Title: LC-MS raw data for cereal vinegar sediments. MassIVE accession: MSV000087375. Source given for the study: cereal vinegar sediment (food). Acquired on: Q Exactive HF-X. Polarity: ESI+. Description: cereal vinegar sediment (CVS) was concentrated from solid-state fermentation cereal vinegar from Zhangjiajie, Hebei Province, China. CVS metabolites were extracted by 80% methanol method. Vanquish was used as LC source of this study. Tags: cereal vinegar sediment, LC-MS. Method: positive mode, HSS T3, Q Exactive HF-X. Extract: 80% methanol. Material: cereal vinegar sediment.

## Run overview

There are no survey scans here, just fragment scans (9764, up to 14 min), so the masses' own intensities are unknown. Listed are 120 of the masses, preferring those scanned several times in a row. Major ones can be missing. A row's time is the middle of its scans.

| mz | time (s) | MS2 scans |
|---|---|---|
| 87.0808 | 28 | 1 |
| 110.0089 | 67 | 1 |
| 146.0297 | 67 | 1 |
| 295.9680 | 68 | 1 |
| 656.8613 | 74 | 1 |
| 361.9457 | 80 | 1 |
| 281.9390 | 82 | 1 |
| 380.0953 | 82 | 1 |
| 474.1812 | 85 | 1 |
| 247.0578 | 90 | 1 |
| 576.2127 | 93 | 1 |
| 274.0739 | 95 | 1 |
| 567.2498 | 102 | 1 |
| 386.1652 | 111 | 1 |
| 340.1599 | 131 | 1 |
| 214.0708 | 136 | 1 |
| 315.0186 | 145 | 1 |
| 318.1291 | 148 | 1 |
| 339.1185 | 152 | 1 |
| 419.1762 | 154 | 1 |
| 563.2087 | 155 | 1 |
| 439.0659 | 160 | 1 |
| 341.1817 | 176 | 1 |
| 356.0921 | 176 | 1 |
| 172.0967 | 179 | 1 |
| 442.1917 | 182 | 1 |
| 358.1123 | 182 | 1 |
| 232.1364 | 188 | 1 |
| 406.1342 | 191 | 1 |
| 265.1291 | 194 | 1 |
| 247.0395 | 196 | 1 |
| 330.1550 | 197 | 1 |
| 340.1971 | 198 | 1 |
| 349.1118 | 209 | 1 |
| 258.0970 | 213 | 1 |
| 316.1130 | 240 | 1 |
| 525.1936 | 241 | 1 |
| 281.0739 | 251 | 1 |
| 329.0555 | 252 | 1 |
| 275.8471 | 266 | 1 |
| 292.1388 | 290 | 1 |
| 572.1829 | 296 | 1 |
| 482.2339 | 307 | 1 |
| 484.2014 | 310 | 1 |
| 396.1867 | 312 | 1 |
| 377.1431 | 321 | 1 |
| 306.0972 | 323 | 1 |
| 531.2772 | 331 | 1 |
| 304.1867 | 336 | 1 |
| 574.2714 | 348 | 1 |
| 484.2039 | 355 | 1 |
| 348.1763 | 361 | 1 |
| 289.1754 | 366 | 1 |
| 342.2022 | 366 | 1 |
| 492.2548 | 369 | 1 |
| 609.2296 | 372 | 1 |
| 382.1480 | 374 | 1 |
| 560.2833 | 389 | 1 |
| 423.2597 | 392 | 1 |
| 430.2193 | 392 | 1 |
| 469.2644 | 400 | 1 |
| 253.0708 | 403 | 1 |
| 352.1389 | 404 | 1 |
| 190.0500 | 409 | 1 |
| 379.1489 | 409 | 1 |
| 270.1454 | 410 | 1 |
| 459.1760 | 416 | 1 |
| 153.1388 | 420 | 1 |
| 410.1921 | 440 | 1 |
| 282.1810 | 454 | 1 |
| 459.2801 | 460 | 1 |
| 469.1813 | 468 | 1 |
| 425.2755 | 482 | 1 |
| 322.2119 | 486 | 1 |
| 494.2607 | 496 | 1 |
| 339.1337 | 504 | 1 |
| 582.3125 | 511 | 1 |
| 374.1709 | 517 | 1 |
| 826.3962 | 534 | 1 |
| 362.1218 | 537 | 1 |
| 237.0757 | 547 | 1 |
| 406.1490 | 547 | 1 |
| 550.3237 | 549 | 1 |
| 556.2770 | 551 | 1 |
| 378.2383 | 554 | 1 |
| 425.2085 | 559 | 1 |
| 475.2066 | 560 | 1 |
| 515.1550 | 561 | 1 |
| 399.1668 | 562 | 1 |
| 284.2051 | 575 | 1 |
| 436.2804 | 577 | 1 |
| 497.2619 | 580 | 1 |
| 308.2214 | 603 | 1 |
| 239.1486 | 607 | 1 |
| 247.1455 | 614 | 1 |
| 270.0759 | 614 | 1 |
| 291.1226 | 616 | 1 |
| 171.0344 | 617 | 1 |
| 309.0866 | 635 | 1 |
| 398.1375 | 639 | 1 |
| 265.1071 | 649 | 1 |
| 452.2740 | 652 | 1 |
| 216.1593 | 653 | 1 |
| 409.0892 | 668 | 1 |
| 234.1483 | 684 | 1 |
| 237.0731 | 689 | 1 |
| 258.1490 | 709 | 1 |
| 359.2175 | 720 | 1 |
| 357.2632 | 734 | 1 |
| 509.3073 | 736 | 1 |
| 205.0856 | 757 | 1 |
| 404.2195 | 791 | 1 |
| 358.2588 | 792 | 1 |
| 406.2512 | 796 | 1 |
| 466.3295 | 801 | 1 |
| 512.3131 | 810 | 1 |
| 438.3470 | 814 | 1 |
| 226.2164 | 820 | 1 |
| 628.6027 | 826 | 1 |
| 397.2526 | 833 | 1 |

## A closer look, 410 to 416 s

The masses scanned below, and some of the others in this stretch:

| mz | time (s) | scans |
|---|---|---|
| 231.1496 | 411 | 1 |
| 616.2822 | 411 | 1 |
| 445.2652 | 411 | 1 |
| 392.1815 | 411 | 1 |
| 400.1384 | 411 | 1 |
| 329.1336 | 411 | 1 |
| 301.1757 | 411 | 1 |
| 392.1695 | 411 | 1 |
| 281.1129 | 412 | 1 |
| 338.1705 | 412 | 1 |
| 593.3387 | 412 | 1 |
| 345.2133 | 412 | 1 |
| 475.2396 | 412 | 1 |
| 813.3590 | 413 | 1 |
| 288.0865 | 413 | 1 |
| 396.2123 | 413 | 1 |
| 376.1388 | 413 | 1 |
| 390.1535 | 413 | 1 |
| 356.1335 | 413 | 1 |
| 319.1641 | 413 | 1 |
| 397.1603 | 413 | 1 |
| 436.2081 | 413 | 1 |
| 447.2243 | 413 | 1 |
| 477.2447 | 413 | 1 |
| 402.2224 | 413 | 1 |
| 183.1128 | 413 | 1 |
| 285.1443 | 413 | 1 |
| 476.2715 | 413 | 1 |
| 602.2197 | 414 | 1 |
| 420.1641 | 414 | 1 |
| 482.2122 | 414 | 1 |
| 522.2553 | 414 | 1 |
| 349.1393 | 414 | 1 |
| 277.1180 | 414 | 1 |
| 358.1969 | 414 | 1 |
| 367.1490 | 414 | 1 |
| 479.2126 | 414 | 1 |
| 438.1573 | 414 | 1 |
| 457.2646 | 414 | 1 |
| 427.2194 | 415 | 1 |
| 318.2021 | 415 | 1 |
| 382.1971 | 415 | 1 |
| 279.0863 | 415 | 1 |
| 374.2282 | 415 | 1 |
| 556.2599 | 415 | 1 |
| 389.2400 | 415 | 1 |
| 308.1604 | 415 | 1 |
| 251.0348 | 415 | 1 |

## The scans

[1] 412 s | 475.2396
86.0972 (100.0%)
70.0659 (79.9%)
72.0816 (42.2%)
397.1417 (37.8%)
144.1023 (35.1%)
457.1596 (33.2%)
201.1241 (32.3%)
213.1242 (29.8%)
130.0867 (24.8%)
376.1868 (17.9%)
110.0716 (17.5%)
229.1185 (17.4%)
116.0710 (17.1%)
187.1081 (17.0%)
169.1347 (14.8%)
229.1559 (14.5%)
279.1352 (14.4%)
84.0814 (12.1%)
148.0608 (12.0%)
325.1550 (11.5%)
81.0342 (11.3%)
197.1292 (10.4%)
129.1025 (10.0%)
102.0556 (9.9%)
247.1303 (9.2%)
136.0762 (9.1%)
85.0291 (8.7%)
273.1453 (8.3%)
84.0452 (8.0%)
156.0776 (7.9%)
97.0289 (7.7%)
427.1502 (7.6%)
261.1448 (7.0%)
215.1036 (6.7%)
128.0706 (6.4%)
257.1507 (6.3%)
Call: Best ion formula, uncertain: C20H35N4O9+. This spectrum alone may not be enough to confirm it.
Assigned peaks:
  376.1868 = C16H28N2O8+•
  325.1550 = C19H21N2O3+
  279.1352 = C14H19N2O4+
  273.1453 = C12H21N2O5+
  261.1448 = C11H21N2O5+
  257.1507 = C12H21N2O4+
  247.1303 = C10H19N2O5+
  229.1559 = C11H21N2O3+
  229.1185 = C10H17N2O4+
  215.1036 = C9H15N2O4+
  213.1242 = C10H17N2O3+
  201.1241 = C9H17N2O3+
  197.1292 = C10H17N2O2+
  187.1081 = C8H15N2O3+
  169.1347 = C9H17N2O+
  156.0776 = C6H10N3O2+
  148.0608 = C5H10NO4+
  144.1023 = C7H14NO2+
  136.0762 = C8H10NO+
  130.0867 = C6H12NO2+
  129.1025 = C6H13N2O+
  128.0706 = C6H10NO2+
  116.0710 = C5H10NO2+
  110.0716 = C5H8N3+
  102.0556 = C4H8NO2+
  97.0289 = C5H5O2+
  86.0972 = C5H12N+
  85.0291 = C4H5O2+
  84.0814 = C5H10N+
  84.0452 = C4H6NO+
  81.0342 = C5H5O+
  72.0816 = C4H10N+
  70.0659 = C4H8N+

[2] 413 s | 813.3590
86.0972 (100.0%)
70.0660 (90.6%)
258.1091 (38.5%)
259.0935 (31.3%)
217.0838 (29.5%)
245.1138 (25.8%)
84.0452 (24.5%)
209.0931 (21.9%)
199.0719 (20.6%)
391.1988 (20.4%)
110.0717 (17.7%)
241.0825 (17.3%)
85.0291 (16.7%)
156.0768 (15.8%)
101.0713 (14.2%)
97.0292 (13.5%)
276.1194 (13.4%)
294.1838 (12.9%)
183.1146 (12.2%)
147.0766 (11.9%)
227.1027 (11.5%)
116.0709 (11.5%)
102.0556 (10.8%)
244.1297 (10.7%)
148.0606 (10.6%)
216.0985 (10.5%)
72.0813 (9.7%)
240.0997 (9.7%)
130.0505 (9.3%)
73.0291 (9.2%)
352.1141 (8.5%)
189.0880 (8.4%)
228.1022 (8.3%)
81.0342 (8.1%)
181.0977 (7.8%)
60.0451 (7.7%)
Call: Fragments with one fitting formula: 147.0766 C5H11N2O3+, 130.0505 C5H8NO3+, 116.0709 C5H10NO2+, 110.0717 C5H8N3+, 102.0556 C4H8NO2+, 101.0713 C4H9N2O+, 97.0292 C5H5O2+, 86.0972 C5H12N+, 85.0291 C4H5O2+, 84.0452 C4H6NO+, 81.0342 C5H5O+, 73.0291 C3H5O2+, 72.0813 C4H10N+, 60.0451 C2H6NO+.

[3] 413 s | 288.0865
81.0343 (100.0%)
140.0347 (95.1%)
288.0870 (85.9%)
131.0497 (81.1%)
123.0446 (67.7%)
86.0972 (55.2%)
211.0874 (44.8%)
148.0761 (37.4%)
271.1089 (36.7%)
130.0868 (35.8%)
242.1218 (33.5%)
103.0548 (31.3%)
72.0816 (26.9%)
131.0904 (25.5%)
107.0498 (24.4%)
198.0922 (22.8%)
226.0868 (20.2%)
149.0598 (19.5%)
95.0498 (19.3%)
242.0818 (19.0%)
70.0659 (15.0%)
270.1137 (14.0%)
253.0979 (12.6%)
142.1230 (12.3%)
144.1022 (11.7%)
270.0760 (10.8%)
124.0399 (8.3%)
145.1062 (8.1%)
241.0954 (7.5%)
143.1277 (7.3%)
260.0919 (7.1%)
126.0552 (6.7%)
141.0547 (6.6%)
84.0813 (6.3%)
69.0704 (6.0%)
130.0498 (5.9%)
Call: Ion C15H14NO5+, likely [M+H]+ of C15H13NO5; structure open.
Assigned peaks:
  288.0870 = precursor
  242.0818 = C14H12NO3+ (loss of CH2O2)
  226.0868 = C14H12NO2+ (loss of CH2O3)
  198.0922 = C13H12NO+ (loss of C2H2O4)
  149.0598 = C9H9O2+
  148.0761 = C9H10NO+
  141.0547 = C7H9O3+
  140.0347 = C6H6NO3+
  131.0497 = C9H7O+
  130.0498 = C5H8NO3+
  126.0552 = C6H8NO2+
  124.0399 = C6H6NO2+
  123.0446 = C7H7O2+
  107.0498 = C7H7O+
  103.0548 = C8H7+
  95.0498 = C6H7O+
  81.0343 = C5H5O+
  70.0659 = C4H8N+
  69.0704 = C5H9+
Structure candidates for C15H13NO5 [M+H]+, most likely first:
  O=C(OC(Cc1ccccc1)C(=O)O)c1cccnc1O (in silico) (19%)
  O=C(O)c1ccc(=O)n(C(Cc2ccccc2)C(=O)O)c1 (5%)
  2-[(6-oxopyran-3-carbonyl)amino]-3-phenylpropanoic acid, O=C(NC(Cc1ccccc1)C(=O)O)c1ccc(=O)oc1 (4%)
  other (72%)

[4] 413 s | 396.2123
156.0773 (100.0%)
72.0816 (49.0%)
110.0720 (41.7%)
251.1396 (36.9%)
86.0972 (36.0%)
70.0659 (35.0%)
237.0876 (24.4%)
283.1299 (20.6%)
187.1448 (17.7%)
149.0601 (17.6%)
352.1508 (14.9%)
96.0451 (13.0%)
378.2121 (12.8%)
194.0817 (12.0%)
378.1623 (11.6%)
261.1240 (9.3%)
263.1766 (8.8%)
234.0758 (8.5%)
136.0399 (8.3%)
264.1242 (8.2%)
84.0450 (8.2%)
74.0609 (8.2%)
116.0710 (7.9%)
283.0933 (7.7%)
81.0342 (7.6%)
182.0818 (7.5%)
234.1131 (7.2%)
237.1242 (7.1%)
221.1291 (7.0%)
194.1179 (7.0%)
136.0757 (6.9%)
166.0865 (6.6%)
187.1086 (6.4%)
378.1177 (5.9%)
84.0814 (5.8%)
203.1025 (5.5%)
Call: Formula candidates: C19H30N3O6+, score 0.55. If right, neutral C19H29N3O6, [M+H]+. Assuming C19H30N3O6+: assigned ions: 352.1508 C16H22N3O6+, 283.1299 C13H19N2O5+, 283.0933 C12H15N2O6+, 264.1242 C14H18NO4+, 263.1766 C15H23N2O2+, 261.1240 C14H17N2O3+, 251.1396 C13H19N2O3+, 237.1242 C12H17N2O3+, 237.0876 C11H13N2O4+, 234.1131 C13H16NO3+, 221.1291 C12H17N2O2+, 194.1179 C11H16NO2+, 194.0817 C10H12NO3+, 187.1448 C9H19N2O2+, 187.1086 C8H15N2O3+, 182.0818 C9H12NO3+, 166.0865 C9H12NO2+, 156.0773 C6H10N3O2+, 149.0601 C9H9O2+, 136.0757 C8H10NO+, 136.0399 C7H6NO2+, 116.0710 C5H10NO2+, 110.0720 C5H8N3+, 96.0451 C5H6NO+, 86.0972 C5H12N+, 84.0814 C5H10N+, 84.0450 C4H6NO+, 81.0342 C5H5O+, 74.0609 C3H8NO+, 72.0816 C4H10N+, 70.0659 C4H8N+.

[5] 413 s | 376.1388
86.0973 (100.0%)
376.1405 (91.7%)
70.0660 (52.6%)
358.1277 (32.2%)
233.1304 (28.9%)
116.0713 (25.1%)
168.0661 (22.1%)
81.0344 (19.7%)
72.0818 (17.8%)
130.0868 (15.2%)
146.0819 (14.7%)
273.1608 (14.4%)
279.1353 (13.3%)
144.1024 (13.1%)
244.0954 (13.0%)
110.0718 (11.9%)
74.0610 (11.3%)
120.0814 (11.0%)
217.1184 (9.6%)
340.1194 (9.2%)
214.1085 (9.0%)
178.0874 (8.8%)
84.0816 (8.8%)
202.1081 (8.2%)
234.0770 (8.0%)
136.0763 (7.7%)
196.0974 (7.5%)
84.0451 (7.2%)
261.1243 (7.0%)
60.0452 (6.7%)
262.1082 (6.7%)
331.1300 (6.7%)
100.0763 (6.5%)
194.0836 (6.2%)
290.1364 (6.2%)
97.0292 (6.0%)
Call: Fragments with one fitting formula: 168.0661 C8H10NO3+, 146.0819 C6H12NO3+, 144.1024 C7H14NO2+, 136.0763 C8H10NO+, 130.0868 C6H12NO2+, 120.0814 C8H10N+, 116.0713 C5H10NO2+, 110.0718 C5H8N3+, 100.0763 C5H10NO+, 97.0292 C5H5O2+, 86.0973 C5H12N+, 84.0816 C5H10N+, 84.0451 C4H6NO+, 81.0344 C5H5O+, 74.0610 C3H8NO+, 70.0660 C4H8N+, 60.0452 C2H6NO+.

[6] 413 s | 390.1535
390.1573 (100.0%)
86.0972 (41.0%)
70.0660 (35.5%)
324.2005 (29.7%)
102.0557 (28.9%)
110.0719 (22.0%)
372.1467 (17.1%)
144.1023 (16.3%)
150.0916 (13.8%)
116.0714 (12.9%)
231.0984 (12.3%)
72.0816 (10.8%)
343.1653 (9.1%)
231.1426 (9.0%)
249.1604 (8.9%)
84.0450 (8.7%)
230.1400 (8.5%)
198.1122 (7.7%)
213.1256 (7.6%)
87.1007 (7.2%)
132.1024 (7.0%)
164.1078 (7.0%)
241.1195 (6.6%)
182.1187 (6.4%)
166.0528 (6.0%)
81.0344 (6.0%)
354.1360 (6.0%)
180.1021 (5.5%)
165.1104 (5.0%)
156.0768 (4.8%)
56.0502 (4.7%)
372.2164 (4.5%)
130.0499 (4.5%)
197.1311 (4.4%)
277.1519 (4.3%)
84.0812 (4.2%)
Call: Fragments with one fitting formula: 164.1078 C10H14NO+, 150.0916 C9H12NO+, 144.1023 C7H14NO2+, 132.1024 C6H14NO2+, 130.0499 C5H8NO3+, 116.0714 C5H10NO2+, 110.0719 C5H8N3+, 102.0557 C4H8NO2+, 86.0972 C5H12N+, 84.0812 C5H10N+, 84.0450 C4H6NO+, 81.0344 C5H5O+, 72.0816 C4H10N+, 70.0660 C4H8N+, 56.0502 C3H6N+.

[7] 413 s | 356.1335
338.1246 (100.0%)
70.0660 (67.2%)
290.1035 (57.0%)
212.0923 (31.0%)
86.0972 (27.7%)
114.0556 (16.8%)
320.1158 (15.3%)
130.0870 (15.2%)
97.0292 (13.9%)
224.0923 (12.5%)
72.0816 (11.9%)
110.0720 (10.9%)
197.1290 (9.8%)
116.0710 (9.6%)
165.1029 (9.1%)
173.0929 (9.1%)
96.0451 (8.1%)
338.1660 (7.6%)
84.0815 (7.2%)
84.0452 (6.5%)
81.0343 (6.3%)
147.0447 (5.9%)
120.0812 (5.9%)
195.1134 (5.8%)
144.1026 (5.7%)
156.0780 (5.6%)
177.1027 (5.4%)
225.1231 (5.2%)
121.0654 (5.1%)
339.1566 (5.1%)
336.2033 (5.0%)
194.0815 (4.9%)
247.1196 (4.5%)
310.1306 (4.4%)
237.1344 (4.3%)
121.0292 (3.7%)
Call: Best ion formula, uncertain: C16H22NO8+.
Assigned peaks:
  338.1246 = C16H20NO7+ (loss of H2O)
  310.1306 = C15H20NO6+ (loss of CH2O2)
  290.1035 = C15H16NO5+
  247.1196 = C11H19O6+
  224.0923 = C11H14NO4+
  212.0923 = C10H14NO4+
  194.0815 = C10H12NO3+
  147.0447 = C9H7O2+
  144.1026 = C7H14NO2+
  130.0870 = C6H12NO2+
  121.0654 = C8H9O+
  120.0812 = C8H10N+
  116.0710 = C5H10NO2+
  114.0556 = C5H8NO2+
  97.0292 = C5H5O2+
  96.0451 = C5H6NO+
  86.0972 = C5H12N+
  84.0815 = C5H10N+
  84.0452 = C4H6NO+
  81.0343 = C5H5O+
  72.0816 = C4H10N+
  70.0660 = C4H8N+

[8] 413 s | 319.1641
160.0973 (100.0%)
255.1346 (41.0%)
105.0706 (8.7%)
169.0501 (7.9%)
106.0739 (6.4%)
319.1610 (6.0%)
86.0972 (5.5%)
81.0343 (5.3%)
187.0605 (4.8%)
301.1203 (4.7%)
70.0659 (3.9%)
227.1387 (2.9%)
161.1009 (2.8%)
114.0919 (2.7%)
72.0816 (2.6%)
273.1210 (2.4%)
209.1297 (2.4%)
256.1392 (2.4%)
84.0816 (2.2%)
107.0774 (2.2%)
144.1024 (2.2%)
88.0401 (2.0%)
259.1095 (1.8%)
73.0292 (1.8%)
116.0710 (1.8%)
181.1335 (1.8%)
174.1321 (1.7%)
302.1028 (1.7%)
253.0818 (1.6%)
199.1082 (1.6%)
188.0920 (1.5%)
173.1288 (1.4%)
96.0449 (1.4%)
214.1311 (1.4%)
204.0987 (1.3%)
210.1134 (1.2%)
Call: Formula candidates: C17H23N2O4+, score 0.14. Fragments with one fitting formula: 160.0973 C7H14NO3+, 105.0706 C8H9+, 86.0972 C5H12N+, 81.0343 C5H5O+.

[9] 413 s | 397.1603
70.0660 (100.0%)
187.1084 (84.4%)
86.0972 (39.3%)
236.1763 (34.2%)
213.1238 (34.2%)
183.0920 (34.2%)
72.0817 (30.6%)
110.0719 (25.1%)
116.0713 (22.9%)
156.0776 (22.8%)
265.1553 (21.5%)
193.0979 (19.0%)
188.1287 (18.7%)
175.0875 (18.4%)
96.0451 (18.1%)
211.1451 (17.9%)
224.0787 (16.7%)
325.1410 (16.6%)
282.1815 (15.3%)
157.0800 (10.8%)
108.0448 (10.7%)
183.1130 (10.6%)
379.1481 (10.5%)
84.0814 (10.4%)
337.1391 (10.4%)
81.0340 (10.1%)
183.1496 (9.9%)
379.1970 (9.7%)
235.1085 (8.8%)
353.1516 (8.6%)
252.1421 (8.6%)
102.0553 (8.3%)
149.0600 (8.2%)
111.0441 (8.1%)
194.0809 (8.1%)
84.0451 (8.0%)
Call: Fragments with one fitting formula: 156.0776 C6H10N3O2+, 116.0713 C5H10NO2+, 111.0441 C6H7O2+, 110.0719 C5H8N3+, 108.0448 C6H6NO+, 102.0553 C4H8NO2+, 96.0451 C5H6NO+, 86.0972 C5H12N+, 84.0814 C5H10N+, 84.0451 C4H6NO+, 81.0340 C5H5O+, 72.0817 C4H10N+, 70.0660 C4H8N+.

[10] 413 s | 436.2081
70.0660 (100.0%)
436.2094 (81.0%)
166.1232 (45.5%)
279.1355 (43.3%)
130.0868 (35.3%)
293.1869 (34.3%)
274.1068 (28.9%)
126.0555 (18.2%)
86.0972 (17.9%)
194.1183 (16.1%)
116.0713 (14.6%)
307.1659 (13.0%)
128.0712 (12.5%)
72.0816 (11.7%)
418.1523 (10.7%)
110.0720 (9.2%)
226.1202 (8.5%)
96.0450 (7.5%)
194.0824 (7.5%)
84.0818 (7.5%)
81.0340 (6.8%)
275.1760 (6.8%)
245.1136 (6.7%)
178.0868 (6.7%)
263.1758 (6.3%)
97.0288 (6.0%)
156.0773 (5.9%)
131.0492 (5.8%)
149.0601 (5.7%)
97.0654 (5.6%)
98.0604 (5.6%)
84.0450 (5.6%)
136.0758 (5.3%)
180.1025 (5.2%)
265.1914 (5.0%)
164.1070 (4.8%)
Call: Ion C21H30N3O7+, likely [M+H]+ of C21H29N3O7; structure open.
Assigned peaks:
  436.2094 = precursor
  307.1659 = C16H23N2O4+
  293.1869 = C16H25N2O3+
  279.1355 = C14H19N2O4+
  275.1760 = C16H23N2O2+
  274.1068 = C12H18O7+•
  265.1914 = C15H25N2O2+
  263.1758 = C15H23N2O2+
  245.1136 = C10H17N2O5+
  226.1202 = C10H16N3O3+
  194.1183 = C11H16NO2+
  194.0824 = C10H12NO3+
  180.1025 = C10H14NO2+
  178.0868 = C10H12NO2+
  166.1232 = C10H16NO+
  164.1070 = C10H14NO+
  156.0773 = C6H10N3O2+
  149.0601 = C9H9O2+
  136.0758 = C8H10NO+
  131.0492 = C9H7O+
  130.0868 = C6H12NO2+
  128.0712 = C6H10NO2+
  126.0555 = C6H8NO2+
  116.0713 = C5H10NO2+
  110.0720 = C5H8N3+
  98.0604 = C5H8NO+
  97.0654 = C6H9O+
  97.0288 = C5H5O2+
  96.0450 = C5H6NO+
  86.0972 = C5H12N+
  84.0818 = C5H10N+
  84.0450 = C4H6NO+
  81.0340 = C5H5O+
  72.0816 = C4H10N+
  70.0660 = C4H8N+

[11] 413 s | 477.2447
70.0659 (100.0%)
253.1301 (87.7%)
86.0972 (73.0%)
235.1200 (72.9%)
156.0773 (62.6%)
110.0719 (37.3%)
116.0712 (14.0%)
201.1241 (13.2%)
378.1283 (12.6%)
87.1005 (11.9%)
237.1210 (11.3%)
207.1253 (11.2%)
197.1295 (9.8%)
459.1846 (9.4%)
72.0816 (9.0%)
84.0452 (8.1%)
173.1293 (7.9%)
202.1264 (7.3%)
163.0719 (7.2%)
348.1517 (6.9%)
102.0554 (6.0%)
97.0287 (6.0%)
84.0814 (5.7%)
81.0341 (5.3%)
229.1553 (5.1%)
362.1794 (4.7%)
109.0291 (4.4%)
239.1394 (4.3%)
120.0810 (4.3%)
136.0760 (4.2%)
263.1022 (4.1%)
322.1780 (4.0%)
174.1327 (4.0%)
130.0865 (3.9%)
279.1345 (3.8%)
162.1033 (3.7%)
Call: Ion C22H33N6O6+, likely [M+H]+ of C22H32N6O6; structure open. Class: Polypeptides.
Assigned peaks:
  322.1780 = C16H24N3O4+
  253.1301 = C11H17N4O3+
  239.1394 = C12H19N2O3+
  237.1210 = C7H17N4O5+
  235.1200 = C11H15N4O2+
  229.1553 = C11H21N2O3+
  207.1253 = C10H15N4O+
  201.1241 = C9H17N2O3+
  197.1295 = C10H17N2O2+
  173.1293 = C8H17N2O2+
  163.0719 = C5H11N2O4+
  156.0773 = C6H10N3O2+
  136.0760 = C8H10NO+
  120.0810 = C8H10N+
  116.0712 = C5H10NO2+
  110.0719 = C5H8N3+
  109.0291 = C6H5O2+
  102.0554 = C4H8NO2+
  97.0287 = C5H5O2+
  86.0972 = C5H12N+
  84.0814 = C5H10N+
  84.0452 = C4H6NO+
  81.0341 = C5H5O+
  72.0816 = C4H10N+
  70.0659 = C4H8N+

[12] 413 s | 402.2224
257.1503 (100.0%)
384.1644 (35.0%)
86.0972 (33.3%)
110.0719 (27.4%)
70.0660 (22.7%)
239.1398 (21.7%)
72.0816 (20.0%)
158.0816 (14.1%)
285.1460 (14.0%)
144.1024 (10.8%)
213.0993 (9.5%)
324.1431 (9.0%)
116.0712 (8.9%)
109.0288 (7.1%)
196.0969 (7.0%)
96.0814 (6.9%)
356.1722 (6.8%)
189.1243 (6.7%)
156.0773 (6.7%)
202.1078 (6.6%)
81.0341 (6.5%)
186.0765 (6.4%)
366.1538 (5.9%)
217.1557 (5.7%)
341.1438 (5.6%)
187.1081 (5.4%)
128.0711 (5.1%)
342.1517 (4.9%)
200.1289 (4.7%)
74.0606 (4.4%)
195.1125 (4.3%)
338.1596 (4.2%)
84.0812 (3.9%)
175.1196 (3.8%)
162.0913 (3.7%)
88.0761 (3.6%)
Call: Fragments with one fitting formula: 158.0816 C7H12NO3+, 156.0773 C6H10N3O2+, 144.1024 C7H14NO2+, 128.0711 C6H10NO2+, 116.0712 C5H10NO2+, 110.0719 C5H8N3+, 109.0288 C6H5O2+, 96.0814 C6H10N+, 86.0972 C5H12N+, 81.0341 C5H5O+, 72.0816 C4H10N+, 70.0660 C4H8N+.

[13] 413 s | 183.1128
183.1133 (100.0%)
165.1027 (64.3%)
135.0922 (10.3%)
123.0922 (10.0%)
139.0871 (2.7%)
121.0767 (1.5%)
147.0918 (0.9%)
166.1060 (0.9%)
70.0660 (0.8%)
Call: Ion formula C9H15N2O2+; adduct and structure open. May be an in-source fragment.
Assigned peaks:
  183.1133 = precursor
  165.1027 = C9H13N2O+ (loss of H2O)
  139.0871 = C7H11N2O+ (loss of C2H4O)
  135.0922 = C8H11N2+ (loss of CH4O2)
  123.0922 = C7H11N2+ (loss of C2H4O2)

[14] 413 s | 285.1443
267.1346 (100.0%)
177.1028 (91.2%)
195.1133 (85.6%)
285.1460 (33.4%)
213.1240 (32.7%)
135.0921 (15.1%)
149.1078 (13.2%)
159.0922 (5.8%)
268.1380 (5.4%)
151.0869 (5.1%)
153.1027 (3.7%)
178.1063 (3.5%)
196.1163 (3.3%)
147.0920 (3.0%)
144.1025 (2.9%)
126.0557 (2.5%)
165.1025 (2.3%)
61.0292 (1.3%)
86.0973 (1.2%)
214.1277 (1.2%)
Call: Ion C13H21N2O5+, likely [M+H]+ of C13H20N2O5; structure open.
Assigned peaks:
  285.1460 = precursor
  267.1346 = C13H19N2O4+ (loss of H2O)
  213.1240 = C10H17N2O3+ (loss of C3H4O2)
  195.1133 = C10H15N2O2+ (loss of C3H6O3)
  177.1028 = C10H13N2O+
  159.0922 = C10H11N2+
  151.0869 = C8H11N2O+
  149.1078 = C9H13N2+
  135.0921 = C8H11N2+

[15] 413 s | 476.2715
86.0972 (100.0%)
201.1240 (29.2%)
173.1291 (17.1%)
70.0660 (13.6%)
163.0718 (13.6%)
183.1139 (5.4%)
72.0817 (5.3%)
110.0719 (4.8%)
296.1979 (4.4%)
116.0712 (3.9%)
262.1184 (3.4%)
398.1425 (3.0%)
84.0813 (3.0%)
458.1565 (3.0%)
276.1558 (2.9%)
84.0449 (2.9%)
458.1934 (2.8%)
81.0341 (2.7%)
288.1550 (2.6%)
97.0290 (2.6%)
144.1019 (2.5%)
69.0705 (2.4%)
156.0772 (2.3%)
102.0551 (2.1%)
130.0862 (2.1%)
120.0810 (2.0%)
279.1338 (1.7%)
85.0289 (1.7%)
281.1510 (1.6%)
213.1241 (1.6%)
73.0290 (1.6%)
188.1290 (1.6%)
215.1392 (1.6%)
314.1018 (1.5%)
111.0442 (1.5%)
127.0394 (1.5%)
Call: Formula candidates: C20H38N5O8+, score 0.13. Fragments with one fitting formula: 173.1291 C8H17N2O2+, 86.0972 C5H12N+, 72.0817 C4H10N+, 70.0660 C4H8N+.

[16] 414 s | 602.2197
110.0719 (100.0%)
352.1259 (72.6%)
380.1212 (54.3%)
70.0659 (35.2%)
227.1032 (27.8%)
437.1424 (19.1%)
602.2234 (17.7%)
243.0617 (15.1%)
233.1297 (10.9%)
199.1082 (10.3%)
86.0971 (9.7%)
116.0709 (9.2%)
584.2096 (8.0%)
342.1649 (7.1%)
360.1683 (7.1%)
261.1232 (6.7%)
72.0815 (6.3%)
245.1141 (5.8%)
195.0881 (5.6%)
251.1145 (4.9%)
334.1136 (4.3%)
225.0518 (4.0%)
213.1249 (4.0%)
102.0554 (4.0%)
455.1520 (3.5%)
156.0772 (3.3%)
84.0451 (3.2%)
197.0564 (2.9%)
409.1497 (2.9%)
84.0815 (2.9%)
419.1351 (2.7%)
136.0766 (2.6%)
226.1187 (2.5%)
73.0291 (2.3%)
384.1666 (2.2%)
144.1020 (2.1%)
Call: Formula candidates: C25H36N3O14+, score 0.09. Fragments with one fitting formula: 116.0709 C5H10NO2+, 110.0719 C5H8N3+, 86.0971 C5H12N+, 72.0815 C4H10N+, 70.0659 C4H8N+.

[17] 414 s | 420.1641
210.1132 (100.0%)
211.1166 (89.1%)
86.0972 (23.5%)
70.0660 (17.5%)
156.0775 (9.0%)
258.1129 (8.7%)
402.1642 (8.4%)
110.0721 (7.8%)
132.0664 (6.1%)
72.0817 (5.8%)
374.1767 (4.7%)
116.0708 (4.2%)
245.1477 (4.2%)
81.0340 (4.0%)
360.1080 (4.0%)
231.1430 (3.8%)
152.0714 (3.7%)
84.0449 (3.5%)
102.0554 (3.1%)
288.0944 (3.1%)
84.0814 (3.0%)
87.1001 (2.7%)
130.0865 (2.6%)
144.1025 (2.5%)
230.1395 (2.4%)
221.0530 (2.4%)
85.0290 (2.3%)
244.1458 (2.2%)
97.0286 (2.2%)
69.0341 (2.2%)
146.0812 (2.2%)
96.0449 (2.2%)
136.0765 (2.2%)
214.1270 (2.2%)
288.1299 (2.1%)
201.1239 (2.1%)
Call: Fragments with one fitting formula: 156.0775 C6H10N3O2+, 132.0664 C5H10NO3+, 110.0721 C5H8N3+, 86.0972 C5H12N+, 70.0660 C4H8N+.

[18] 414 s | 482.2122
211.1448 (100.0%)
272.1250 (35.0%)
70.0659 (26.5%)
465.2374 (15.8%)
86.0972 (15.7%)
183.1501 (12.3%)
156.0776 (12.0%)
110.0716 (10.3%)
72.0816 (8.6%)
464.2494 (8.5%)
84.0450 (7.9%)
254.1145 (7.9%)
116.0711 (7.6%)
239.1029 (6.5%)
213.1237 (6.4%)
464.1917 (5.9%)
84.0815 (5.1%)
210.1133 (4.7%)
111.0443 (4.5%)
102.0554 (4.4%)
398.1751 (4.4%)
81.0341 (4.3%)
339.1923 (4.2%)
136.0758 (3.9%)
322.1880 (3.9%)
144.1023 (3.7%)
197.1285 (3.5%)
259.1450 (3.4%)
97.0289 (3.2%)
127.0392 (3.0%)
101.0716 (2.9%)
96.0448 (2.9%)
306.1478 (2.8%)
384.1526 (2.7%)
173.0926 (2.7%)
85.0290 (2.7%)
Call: Fragments with one fitting formula: 156.0776 C6H10N3O2+, 116.0711 C5H10NO2+, 110.0716 C5H8N3+, 86.0972 C5H12N+, 84.0815 C5H10N+, 84.0450 C4H6NO+, 72.0816 C4H10N+, 70.0659 C4H8N+.

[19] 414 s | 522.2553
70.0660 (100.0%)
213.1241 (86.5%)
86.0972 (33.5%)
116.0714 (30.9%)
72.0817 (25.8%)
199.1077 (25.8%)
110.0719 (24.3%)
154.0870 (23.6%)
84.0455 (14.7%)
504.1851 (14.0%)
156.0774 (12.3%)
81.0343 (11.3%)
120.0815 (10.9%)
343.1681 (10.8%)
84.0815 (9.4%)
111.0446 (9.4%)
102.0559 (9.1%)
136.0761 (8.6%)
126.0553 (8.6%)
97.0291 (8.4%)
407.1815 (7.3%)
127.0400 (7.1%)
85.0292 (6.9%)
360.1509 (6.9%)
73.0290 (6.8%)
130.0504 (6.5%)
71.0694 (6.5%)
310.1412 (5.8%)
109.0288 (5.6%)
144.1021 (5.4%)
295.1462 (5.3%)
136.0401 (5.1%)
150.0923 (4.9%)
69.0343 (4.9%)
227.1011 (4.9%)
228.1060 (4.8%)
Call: Fragments with one fitting formula: 156.0774 C6H10N3O2+, 154.0870 C8H12NO2+, 136.0761 C8H10NO+, 130.0504 C5H8NO3+, 127.0400 C6H7O3+, 126.0553 C6H8NO2+, 120.0815 C8H10N+, 116.0714 C5H10NO2+, 111.0446 C6H7O2+, 110.0719 C5H8N3+, 109.0288 C6H5O2+, 102.0559 C4H8NO2+, 97.0291 C5H5O2+, 86.0972 C5H12N+, 85.0292 C4H5O2+, 84.0815 C5H10N+, 81.0343 C5H5O+, 73.0290 C3H5O2+, 72.0817 C4H10N+, 70.0660 C4H8N+.

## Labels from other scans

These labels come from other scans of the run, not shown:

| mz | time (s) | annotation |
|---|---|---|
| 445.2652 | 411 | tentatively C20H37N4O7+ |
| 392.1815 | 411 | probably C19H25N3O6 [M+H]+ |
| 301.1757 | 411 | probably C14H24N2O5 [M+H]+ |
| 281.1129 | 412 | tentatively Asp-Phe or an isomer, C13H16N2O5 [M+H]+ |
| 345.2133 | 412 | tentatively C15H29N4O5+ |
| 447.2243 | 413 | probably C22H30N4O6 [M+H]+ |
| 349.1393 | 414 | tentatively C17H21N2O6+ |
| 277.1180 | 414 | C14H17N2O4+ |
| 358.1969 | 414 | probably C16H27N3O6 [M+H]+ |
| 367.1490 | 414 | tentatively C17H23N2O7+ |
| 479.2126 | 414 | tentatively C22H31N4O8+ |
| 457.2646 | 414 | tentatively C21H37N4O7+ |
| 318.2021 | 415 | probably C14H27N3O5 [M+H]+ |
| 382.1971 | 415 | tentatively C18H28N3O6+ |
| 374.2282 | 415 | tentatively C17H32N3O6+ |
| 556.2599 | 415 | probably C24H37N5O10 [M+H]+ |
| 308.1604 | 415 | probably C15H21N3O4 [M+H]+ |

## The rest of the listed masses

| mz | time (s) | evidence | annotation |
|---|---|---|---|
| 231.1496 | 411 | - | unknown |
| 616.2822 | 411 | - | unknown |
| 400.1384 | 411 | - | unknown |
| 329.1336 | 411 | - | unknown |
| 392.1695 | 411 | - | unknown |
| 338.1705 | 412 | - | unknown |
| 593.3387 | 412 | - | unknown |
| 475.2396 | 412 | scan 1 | tentatively C20H35N4O9+ |
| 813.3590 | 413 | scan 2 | unknown |
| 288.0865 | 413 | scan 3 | probably C15H13NO5 [M+H]+ |
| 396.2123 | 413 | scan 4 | unknown |
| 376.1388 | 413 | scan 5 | unknown |
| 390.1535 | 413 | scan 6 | unknown |
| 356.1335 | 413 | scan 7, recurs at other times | tentatively C16H22NO8+ (perhaps background, or a peak's tail) |
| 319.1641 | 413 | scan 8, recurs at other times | unknown (perhaps background, or a peak's tail) |
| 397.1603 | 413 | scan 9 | unknown |
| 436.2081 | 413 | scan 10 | probably C21H29N3O7 [M+H]+ |
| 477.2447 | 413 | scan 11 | probably C22H32N6O6 [M+H]+ |
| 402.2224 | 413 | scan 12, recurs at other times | unknown (perhaps background, or a peak's tail) |
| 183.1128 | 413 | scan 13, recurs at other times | C9H15N2O2+ (perhaps background, or a peak's tail) |
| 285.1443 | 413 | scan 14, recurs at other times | probably C13H20N2O5 [M+H]+ (perhaps background, or a peak's tail) |
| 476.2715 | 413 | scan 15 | unknown |
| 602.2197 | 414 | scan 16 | unknown |
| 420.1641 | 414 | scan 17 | unknown |
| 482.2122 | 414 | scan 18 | unknown |
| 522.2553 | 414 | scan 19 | unknown |
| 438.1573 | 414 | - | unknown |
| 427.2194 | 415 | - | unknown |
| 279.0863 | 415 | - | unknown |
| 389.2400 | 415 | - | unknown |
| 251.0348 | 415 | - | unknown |